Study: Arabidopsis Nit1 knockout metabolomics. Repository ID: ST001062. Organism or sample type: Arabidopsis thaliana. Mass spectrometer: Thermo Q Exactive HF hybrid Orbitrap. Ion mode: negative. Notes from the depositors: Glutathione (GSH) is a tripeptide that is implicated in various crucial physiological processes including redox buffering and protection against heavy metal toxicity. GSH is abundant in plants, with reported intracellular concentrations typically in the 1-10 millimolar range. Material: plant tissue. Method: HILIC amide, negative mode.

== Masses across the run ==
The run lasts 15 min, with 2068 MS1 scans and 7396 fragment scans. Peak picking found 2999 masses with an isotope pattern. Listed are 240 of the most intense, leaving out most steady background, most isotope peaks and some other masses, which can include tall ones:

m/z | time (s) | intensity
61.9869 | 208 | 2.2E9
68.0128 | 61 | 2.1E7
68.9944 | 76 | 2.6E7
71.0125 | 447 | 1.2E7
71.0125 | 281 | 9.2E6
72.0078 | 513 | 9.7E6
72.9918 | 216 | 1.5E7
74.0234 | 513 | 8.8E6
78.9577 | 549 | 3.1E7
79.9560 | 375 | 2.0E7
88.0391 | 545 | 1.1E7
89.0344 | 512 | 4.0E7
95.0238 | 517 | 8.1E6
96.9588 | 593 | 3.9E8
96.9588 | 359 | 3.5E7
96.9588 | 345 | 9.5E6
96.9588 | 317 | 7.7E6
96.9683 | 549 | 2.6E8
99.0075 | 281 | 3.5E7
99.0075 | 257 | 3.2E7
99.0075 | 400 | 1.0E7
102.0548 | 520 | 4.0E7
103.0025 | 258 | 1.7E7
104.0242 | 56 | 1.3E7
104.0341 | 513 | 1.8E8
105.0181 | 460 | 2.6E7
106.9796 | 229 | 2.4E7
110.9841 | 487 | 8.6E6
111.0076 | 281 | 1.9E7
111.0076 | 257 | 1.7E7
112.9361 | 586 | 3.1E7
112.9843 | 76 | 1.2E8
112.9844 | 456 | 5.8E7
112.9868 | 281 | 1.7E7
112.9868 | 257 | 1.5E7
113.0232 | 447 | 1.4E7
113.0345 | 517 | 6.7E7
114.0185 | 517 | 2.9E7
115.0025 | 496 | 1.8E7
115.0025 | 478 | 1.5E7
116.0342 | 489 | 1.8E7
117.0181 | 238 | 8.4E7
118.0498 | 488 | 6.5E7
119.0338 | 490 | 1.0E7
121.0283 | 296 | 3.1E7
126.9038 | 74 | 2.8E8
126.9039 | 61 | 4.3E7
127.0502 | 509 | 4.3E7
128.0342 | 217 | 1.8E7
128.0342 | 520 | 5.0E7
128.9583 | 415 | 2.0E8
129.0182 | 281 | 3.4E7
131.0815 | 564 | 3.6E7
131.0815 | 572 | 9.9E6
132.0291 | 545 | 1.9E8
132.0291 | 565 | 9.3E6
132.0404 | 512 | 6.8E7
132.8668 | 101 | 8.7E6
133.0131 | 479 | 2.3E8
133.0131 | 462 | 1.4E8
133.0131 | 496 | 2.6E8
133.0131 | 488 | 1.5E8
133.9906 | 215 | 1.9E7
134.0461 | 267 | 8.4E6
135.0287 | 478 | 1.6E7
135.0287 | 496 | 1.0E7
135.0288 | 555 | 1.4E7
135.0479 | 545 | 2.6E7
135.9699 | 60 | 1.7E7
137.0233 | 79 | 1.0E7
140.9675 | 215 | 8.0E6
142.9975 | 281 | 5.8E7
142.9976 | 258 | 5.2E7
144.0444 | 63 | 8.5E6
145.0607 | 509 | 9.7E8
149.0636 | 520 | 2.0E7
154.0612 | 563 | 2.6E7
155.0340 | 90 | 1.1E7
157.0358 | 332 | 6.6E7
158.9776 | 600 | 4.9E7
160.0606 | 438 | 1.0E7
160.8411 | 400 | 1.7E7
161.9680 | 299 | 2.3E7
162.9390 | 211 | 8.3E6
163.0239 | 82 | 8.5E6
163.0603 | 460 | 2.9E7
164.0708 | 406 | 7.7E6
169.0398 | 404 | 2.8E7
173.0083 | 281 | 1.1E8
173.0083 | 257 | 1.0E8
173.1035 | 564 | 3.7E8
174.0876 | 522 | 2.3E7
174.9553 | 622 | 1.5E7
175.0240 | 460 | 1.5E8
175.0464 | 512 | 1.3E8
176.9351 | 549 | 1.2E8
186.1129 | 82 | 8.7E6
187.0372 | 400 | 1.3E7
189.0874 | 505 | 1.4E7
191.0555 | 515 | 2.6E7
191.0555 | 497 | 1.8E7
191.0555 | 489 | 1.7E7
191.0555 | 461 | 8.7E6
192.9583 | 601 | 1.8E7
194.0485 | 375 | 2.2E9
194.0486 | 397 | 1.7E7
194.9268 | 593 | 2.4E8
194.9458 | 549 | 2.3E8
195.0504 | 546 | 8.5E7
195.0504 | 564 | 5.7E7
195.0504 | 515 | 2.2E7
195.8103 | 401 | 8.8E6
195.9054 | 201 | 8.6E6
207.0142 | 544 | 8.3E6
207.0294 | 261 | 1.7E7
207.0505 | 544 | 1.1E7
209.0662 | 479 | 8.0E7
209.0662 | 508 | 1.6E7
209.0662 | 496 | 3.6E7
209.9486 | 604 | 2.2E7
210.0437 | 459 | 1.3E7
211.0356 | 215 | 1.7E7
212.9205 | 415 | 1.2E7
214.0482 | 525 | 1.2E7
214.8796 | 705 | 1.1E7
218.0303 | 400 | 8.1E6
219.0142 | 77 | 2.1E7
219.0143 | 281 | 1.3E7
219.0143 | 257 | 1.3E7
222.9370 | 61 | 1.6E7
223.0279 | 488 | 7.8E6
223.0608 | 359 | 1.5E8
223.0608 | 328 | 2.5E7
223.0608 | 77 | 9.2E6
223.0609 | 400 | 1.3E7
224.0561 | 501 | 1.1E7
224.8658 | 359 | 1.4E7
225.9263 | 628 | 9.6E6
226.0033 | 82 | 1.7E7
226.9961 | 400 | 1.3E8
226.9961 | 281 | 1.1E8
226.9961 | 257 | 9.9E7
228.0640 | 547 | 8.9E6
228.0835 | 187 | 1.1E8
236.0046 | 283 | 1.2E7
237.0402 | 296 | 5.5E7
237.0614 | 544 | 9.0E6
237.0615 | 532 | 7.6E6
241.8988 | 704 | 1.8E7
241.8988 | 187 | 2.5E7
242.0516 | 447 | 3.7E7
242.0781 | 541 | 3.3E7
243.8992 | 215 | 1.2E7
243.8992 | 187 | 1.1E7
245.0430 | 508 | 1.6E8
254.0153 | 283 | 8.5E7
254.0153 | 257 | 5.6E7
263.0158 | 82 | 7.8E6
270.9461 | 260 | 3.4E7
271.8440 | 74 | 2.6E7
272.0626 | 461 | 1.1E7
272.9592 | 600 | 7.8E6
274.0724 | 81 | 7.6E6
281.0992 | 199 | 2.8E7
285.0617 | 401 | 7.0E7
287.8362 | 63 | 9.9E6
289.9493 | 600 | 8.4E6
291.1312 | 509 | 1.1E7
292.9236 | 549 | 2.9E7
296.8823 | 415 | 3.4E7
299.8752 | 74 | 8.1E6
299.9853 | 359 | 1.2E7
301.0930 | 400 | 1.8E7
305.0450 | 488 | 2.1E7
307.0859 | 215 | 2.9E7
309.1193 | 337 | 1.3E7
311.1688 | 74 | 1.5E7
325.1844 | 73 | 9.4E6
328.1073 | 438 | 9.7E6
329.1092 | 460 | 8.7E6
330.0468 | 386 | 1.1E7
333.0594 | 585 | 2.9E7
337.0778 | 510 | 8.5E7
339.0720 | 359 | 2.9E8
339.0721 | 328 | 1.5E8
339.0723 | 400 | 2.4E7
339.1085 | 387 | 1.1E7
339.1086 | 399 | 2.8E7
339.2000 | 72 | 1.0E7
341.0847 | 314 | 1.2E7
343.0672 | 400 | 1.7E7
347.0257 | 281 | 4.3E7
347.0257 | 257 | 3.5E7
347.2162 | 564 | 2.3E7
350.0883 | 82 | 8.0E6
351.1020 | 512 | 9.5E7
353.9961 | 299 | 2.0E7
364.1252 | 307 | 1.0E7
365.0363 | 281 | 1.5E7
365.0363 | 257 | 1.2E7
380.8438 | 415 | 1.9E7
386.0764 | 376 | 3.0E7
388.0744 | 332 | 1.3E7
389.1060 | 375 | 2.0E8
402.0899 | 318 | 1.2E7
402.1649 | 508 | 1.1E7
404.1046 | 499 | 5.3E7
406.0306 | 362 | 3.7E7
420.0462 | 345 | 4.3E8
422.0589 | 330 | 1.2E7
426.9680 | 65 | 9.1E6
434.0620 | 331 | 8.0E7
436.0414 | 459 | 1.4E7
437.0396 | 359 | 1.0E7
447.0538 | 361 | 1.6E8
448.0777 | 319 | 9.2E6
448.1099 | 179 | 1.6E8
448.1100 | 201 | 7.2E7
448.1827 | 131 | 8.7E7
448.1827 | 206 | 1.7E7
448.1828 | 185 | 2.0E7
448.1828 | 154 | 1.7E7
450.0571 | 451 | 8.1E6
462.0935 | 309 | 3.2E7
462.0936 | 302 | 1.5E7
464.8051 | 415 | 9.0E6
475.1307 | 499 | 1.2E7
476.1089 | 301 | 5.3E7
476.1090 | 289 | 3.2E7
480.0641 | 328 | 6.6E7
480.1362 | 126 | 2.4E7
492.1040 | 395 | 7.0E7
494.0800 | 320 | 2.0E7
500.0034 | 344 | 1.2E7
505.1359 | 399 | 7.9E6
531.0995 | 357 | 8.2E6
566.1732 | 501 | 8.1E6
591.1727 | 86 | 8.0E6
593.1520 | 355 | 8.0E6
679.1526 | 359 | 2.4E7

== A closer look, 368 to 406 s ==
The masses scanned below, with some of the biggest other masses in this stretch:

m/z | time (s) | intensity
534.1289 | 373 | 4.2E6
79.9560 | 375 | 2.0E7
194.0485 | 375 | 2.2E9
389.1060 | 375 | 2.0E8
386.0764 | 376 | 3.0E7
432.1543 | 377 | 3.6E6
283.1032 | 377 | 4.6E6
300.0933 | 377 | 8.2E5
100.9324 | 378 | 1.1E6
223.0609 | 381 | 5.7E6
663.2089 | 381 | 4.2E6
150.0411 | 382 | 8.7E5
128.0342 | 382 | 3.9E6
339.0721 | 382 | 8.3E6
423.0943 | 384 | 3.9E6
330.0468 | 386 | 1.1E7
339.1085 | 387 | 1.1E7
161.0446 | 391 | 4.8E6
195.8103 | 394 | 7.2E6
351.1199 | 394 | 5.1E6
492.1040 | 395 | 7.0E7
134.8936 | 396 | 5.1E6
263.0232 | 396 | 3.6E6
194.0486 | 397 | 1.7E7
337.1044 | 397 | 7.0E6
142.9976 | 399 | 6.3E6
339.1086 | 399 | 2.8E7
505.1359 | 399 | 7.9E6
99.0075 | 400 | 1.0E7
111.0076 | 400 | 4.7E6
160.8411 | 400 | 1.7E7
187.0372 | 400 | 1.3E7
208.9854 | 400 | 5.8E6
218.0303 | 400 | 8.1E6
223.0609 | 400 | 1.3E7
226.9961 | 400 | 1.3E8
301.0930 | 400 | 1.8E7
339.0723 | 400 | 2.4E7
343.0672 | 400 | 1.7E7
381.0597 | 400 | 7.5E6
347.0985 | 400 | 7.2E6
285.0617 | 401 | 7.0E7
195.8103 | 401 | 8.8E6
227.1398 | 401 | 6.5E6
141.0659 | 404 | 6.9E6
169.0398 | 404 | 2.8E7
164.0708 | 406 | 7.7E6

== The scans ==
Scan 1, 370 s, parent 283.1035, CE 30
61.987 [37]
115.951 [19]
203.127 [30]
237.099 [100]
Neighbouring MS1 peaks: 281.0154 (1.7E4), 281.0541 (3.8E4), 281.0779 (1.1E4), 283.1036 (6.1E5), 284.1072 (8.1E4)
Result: Composition C10H19O9-; not identified further. A better scan would help confirm this.

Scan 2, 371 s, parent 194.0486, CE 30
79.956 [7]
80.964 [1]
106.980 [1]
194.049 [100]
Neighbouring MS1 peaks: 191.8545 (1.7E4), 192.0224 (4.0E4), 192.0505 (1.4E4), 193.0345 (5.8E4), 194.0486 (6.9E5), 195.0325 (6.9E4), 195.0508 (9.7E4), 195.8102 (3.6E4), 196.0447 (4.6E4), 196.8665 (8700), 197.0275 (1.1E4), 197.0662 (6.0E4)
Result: C6H13NO4S, seen as [M-H]-; assigned to MES, O=S(=O)(O)CCN1CCOCC1. Estimated probability 0.91.
Fragment ions:
  80.964 HO3S- (C6H11NO lost)
  106.980 C2H3O3S- (C4H9NO lost)
  194.049 precursor
Ranked candidates for C6H13NO4S [M-H]-:
  MES, O=S(=O)(O)CCN1CCOCC1 0.91
  something else 0.09

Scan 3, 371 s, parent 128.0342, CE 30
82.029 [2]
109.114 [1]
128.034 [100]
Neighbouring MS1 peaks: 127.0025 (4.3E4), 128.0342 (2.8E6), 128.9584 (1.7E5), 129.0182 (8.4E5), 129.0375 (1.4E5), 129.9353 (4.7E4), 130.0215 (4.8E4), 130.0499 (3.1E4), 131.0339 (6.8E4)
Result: Composition C5H6NO3-; not identified further. Estimated probability 0.91.
Fragment ions:
  82.029 C4H4NO- (CH2O2 lost)
  128.034 precursor

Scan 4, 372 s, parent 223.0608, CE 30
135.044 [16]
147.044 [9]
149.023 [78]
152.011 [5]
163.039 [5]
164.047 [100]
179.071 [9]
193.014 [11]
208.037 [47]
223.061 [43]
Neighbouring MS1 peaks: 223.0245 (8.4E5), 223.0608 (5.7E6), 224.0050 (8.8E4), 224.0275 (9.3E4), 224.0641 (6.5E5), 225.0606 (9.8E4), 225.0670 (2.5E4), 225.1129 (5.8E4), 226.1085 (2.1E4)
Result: Neutral formula C11H12O5 ([M-H]-); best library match Sinapic acid, SMILES COc1cc(C=CC(=O)O)cc(OC)c1O. Class: Cinnamic acids and derivatives.
Fragment ions:
  135.044 C8H7O2- (C3H4O3 lost)
  149.023 C8H5O3- (C3H6O2 lost)
  163.039 C9H7O3- coumarate
  179.071 C10H11O3- (CO2 lost)
  193.014 C9H5O5- (C2H6 lost)
  223.061 precursor

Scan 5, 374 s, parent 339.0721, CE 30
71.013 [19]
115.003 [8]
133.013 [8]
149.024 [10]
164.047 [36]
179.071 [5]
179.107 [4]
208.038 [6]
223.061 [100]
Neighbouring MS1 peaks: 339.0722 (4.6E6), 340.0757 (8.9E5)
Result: [M-H]-, C15H16O9, COc1cc(C=CC(=O)OC(CC(=O)O)C(=O)O)cc(OC)c1O, Sinapoyl malate [level 2].
Fragment ions:
  71.013 C3H3O2-
  115.003 C4H3O4- from *C(CC(=O)O)C(=O)O
  133.013 C4H5O5- from *OC(CC(=O)O)C(=O)O
  149.024 C8H5O3- (C7H10O6 lost)
  179.071 C10H11O3- from *C=Cc1cc(OC)c(O)c(OC)c1
  223.061 C11H11O5- from *OC(=O)C=Cc1cc(OC)c(O)c(OC)c1

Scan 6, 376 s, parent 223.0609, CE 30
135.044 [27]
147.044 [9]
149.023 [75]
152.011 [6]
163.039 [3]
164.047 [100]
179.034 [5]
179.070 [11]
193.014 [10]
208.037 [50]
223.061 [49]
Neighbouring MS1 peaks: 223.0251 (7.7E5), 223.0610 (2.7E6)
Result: Neutral formula C11H12O5 ([M-H]-); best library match Sinapic acid, SMILES COc1cc(C=CC(=O)O)cc(OC)c1O.
Fragment ions:
  135.044 C8H7O2- (C3H4O3 lost)
  149.023 C8H5O3- (C3H6O2 lost)
  163.039 C9H7O3- coumarate
  179.070 C10H11O3- (CO2 lost)
  193.014 C9H5O5- (C2H6 lost)
  223.061 precursor

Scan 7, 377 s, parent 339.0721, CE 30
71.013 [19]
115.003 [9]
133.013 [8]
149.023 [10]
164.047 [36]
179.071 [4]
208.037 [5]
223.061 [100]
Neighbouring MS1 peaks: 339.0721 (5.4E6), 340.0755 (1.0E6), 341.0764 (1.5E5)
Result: Sinapoyl malate, C15H16O9, [M-H]-, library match (level 2). SMILES C(=CC(=O)OC(CC(=O)O)C(=O)O)c1cc(OC)c(O)c(OC)c1. (Phenylpropanoids and polyketides > Cinnamic acids and derivatives).
Fragment ions:
  71.013 C3H3O2-
  115.003 C4H3O4- from *C(CC(=O)O)C(=O)O
  133.013 C4H5O5- from *OC(CC(=O)O)C(=O)O
  149.023 C8H5O3- (C7H10O6 lost)
  179.071 C10H11O3- from *C=Cc1cc(OC)c(O)c(OC)c1
  223.061 C11H11O5- from *OC(=O)C=Cc1cc(OC)c(O)c(OC)c1

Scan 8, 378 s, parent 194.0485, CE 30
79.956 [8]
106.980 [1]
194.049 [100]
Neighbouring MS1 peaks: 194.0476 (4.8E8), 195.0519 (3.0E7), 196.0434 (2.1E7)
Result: C6H13NO4S, seen as [M-H]-; assigned to MES, O=S(=O)(O)CCN1CCOCC1. Estimated probability 0.91.
Fragment ions:
  106.980 C2H3O3S- (C4H9NO lost)
  194.049 precursor
Ranked candidates for C6H13NO4S [M-H]-:
  MES, O=S(=O)(O)CCN1CCOCC1 0.91
  something else 0.09

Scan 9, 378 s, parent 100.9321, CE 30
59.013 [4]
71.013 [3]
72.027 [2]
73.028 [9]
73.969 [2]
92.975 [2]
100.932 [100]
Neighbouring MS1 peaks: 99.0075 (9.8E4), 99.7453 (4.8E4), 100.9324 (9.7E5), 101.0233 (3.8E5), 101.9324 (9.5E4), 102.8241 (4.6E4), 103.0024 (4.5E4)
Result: Unknown.

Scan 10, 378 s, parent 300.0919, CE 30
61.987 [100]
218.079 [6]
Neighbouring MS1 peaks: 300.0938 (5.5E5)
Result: Ranked ion formulas (unconfirmed): C13H18NO5S- 0.13; C9H18NO10- 0.09.

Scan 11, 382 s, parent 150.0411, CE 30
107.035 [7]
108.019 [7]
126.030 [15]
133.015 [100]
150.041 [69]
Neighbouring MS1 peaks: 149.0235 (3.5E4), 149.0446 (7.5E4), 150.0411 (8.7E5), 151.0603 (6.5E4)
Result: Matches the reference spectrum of guanine. Formula C5H5N5O, ion [M-H]-, structure N=c1nc(O)c2nc[nH]c2[nH]1.
Fragment ions:
  107.035 C4H3N4- (HNCO lost)
  108.019 C4H2N3O- (CH2N2 lost)
  150.041 precursor

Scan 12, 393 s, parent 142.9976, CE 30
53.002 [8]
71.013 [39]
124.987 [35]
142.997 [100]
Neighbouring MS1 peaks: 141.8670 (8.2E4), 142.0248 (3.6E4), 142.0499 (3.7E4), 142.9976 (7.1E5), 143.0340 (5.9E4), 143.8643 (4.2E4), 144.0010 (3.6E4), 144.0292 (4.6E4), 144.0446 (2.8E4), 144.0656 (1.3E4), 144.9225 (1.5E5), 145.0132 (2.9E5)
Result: Composition C5H3O5-; not identified further. Estimated probability 0.91.
Fragment ions:
  53.002 C3HO- (C2H2O4 lost)
  71.013 C3H3O2- (C2O3 lost)
  142.997 precursor

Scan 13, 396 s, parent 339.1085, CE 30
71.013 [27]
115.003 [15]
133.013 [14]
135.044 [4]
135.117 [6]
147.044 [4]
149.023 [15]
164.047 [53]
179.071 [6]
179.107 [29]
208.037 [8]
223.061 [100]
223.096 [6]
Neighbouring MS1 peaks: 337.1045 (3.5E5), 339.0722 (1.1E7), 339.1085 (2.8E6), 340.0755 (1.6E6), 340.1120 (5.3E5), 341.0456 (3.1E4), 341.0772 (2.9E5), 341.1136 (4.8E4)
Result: Ion C16H19O8-, likely [M-H]- of C16H20O8; structure open. Estimated probability 0.85. The spectrum may be mixed.
Fragment ions:
  71.013 C3H3O2-
  115.003 C4H3O4-
  133.013 C4H5O5-
  135.044 C8H7O2-
  135.117 C10H15-
  149.023 C8H5O3- (C8H14O5 lost)
  179.071 C10H11O3- (C6H8O5 lost)
  179.107 C11H15O2- (C5H4O6 lost)
  223.061 C11H11O5- (C5H8O3 lost)
  223.096 C12H15O4- (C4H4O4 lost)

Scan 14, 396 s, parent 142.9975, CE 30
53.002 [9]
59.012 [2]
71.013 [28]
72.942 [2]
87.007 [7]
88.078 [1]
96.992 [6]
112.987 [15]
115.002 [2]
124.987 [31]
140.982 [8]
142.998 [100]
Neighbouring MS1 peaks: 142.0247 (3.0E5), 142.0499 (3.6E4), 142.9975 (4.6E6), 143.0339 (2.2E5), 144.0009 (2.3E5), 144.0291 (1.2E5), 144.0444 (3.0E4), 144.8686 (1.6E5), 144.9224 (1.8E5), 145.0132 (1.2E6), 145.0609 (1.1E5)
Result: Composition C5H3O5-; not identified further. Estimated probability 1.00.
Fragment ions:
  53.002 C3HO- (C2H2O4 lost)
  59.012 C2H3O2- (C3O3 lost)
  71.013 C3H3O2- (C2O3 lost)
  87.007 C3H3O3- (C2O2 lost)
  96.992 C4HO3- (CH2O2 lost)
  112.987 C4HO4- (CH2O lost)
  115.002 C4H3O4- (CO lost)
  142.998 precursor

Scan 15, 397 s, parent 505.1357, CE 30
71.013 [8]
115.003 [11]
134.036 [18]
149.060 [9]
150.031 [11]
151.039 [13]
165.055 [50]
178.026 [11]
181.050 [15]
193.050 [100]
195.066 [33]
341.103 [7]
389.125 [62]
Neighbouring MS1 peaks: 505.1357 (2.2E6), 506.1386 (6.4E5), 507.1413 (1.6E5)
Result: Tentatively Feruloylmalate(4-O-8)Coniferyl alcohol-2, COc1cc(C(O)C(CO)Oc2ccc(C=CC(=O)OC(CC(=O)O)C(=O)O)cc2OC)ccc1O (C24H26O12, [M-H]-). Estimated probability 0.65.
Fragment ions:
  71.013 C3H3O2-
  115.003 C4H3O4-
  149.060 C9H9O2-
  151.039 C8H7O3-
  165.055 C9H9O3-
  181.050 C9H9O4-
  193.050 C10H9O4-
  195.066 C10H11O4-
Ranked candidates for C24H26O12 [M-H]-:
  Feruloylmalate(4-O-8)Coniferyl alcohol-2, COc1cc(C(O)C(CO)Oc2ccc(C=CC(=O)OC(CC(=O)O)C(=O)O)cc2OC)ccc1O 0.65
  something else 0.35

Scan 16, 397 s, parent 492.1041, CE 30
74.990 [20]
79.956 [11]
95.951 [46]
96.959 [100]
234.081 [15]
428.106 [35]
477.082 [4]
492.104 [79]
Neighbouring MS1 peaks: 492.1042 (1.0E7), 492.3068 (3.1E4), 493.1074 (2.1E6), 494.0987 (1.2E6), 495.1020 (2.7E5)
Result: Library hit: (Methylsulfinyl)octyl glucosinolate; C16H31NO10S3; [M-H]-; CS(=O)CCCCCCCCC(=NOS(=O)(=O)O)SC1OC(CO)C(O)C(O)C1O.
Fragment ions:
  74.990 C2H3OS-
  96.959 HO4S- hydrogen sulfate
  492.104 precursor

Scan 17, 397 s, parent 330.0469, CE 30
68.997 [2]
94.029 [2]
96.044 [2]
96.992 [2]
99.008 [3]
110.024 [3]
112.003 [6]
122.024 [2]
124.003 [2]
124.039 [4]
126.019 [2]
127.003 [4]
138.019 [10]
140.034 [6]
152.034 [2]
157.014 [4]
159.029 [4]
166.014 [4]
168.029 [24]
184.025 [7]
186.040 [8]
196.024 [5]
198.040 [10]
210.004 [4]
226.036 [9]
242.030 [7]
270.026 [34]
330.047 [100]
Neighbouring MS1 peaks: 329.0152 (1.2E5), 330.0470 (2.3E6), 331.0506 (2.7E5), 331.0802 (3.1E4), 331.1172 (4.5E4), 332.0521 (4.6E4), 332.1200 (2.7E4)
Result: By mass alone: 140.034 C6H6NO3-, 127.003 C5H3O4-, 126.019 C5H4NO3-, 112.003 C4H2NO3-, 110.024 C5H4NO2-, 99.008 C4H3O3-.

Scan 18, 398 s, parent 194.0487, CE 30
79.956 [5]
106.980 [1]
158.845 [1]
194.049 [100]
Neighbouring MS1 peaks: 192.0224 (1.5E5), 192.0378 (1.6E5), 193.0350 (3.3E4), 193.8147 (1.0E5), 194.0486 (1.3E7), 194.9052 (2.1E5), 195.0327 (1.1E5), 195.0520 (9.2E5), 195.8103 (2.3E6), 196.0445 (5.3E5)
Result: C6H13NO4S, seen as [M-H]-; assigned to MES, O=S(=O)(O)CCN1CCOCC1. Estimated probability 0.90.
Fragment ions:
  106.980 C2H3O3S- (C4H9NO lost)
  194.049 precursor
Ranked candidates for C6H13NO4S [M-H]-:
  MES, O=S(=O)(O)CCN1CCOCC1 0.90
  something else 0.10

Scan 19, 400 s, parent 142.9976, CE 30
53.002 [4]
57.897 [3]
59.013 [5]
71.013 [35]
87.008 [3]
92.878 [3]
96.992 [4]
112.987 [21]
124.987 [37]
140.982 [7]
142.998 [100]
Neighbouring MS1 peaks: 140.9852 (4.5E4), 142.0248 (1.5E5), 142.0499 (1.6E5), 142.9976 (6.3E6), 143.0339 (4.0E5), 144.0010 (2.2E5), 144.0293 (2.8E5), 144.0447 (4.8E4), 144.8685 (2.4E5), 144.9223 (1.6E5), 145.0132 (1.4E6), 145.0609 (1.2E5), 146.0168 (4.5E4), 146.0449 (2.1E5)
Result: Composition C5H3O5-; not identified further. Estimated probability 1.00.
Fragment ions:
  53.002 C3HO- (C2H2O4 lost)
  59.013 C2H3O2- (C3O3 lost)
  71.013 C3H3O2- (C2O3 lost)
  87.008 C3H3O3- (C2O2 lost)
  96.992 C4HO3- (CH2O2 lost)
  112.987 C4HO4- (CH2O lost)
  142.998 precursor

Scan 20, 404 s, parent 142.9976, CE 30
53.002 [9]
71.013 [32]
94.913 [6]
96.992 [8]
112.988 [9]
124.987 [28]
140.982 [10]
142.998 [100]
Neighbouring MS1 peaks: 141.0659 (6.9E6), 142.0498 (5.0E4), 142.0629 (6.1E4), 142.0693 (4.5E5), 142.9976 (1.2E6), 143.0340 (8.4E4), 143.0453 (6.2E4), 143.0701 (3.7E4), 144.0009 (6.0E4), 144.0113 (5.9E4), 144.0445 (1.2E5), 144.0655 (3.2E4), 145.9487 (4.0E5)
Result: Composition C5H3O5-; not identified further. Estimated probability 0.91.
Fragment ions:
  53.002 C3HO- (C2H2O4 lost)
  71.013 C3H3O2- (C2O3 lost)
  96.992 C4HO3- (CH2O2 lost)
  112.988 C4HO4- (CH2O lost)
  142.998 precursor

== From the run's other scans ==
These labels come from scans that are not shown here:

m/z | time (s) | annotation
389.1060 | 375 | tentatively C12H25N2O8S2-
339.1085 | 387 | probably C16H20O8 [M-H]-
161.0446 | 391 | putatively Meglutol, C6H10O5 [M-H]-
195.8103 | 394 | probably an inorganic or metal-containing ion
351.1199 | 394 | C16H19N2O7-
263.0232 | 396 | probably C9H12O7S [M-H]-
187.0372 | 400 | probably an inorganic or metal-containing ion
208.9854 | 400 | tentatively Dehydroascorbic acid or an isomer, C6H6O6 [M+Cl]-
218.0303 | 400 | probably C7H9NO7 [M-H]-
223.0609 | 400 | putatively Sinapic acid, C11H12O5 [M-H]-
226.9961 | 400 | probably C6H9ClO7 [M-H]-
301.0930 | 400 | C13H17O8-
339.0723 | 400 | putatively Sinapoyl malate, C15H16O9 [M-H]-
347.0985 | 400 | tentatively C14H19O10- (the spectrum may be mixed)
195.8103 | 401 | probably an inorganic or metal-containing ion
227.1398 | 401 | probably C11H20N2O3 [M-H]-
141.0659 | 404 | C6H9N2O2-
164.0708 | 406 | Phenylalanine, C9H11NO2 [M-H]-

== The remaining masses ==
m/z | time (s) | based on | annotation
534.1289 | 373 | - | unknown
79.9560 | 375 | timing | probably an in-source fragment of the molecule that gives 194.0485 (MES), usually a lab contaminant
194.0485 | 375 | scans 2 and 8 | MES, C6H13NO4S [M-H]-, usually a lab contaminant
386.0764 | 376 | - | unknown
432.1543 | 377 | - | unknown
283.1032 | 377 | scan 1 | probably C10H19O9-
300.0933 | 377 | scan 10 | unknown
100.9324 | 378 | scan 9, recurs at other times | unknown (perhaps background, or a peak's tail)
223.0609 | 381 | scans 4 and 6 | putatively Sinapic acid, C11H12O5 [M-H]-
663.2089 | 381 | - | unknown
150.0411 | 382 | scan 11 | putatively guanine, C5H5N5O [M-H]-
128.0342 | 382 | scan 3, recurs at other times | C5H6NO3- (perhaps background, or a peak's tail)
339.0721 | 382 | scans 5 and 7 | putatively Sinapoyl malate, C15H16O9 [M-H]-
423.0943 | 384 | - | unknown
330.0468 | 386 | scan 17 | unknown
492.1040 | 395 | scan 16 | putatively (Methylsulfinyl)octyl glucosinolate, C16H31NO10S3 [M-H]-
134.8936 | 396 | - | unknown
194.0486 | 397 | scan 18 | MES, C6H13NO4S [M-H]-, usually a lab contaminant
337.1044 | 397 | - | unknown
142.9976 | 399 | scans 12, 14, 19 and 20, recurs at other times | C5H3O5- (perhaps background, or a peak's tail)
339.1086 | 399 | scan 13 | probably C16H20O8 [M-H]- (the spectrum may be mixed)
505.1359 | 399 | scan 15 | tentatively Feruloylmalate(4-O-8)Coniferyl alcohol-2, C24H26O12 [M-H]-
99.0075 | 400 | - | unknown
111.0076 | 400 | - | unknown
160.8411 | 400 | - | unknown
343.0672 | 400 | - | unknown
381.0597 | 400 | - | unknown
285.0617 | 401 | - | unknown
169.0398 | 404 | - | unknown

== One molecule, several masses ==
- At 375 s, 2 masses probably come from one molecule, MES (C6H13NO4S), usually a lab contaminant: 194.0485 [M-H]- and 79.9560 fragment.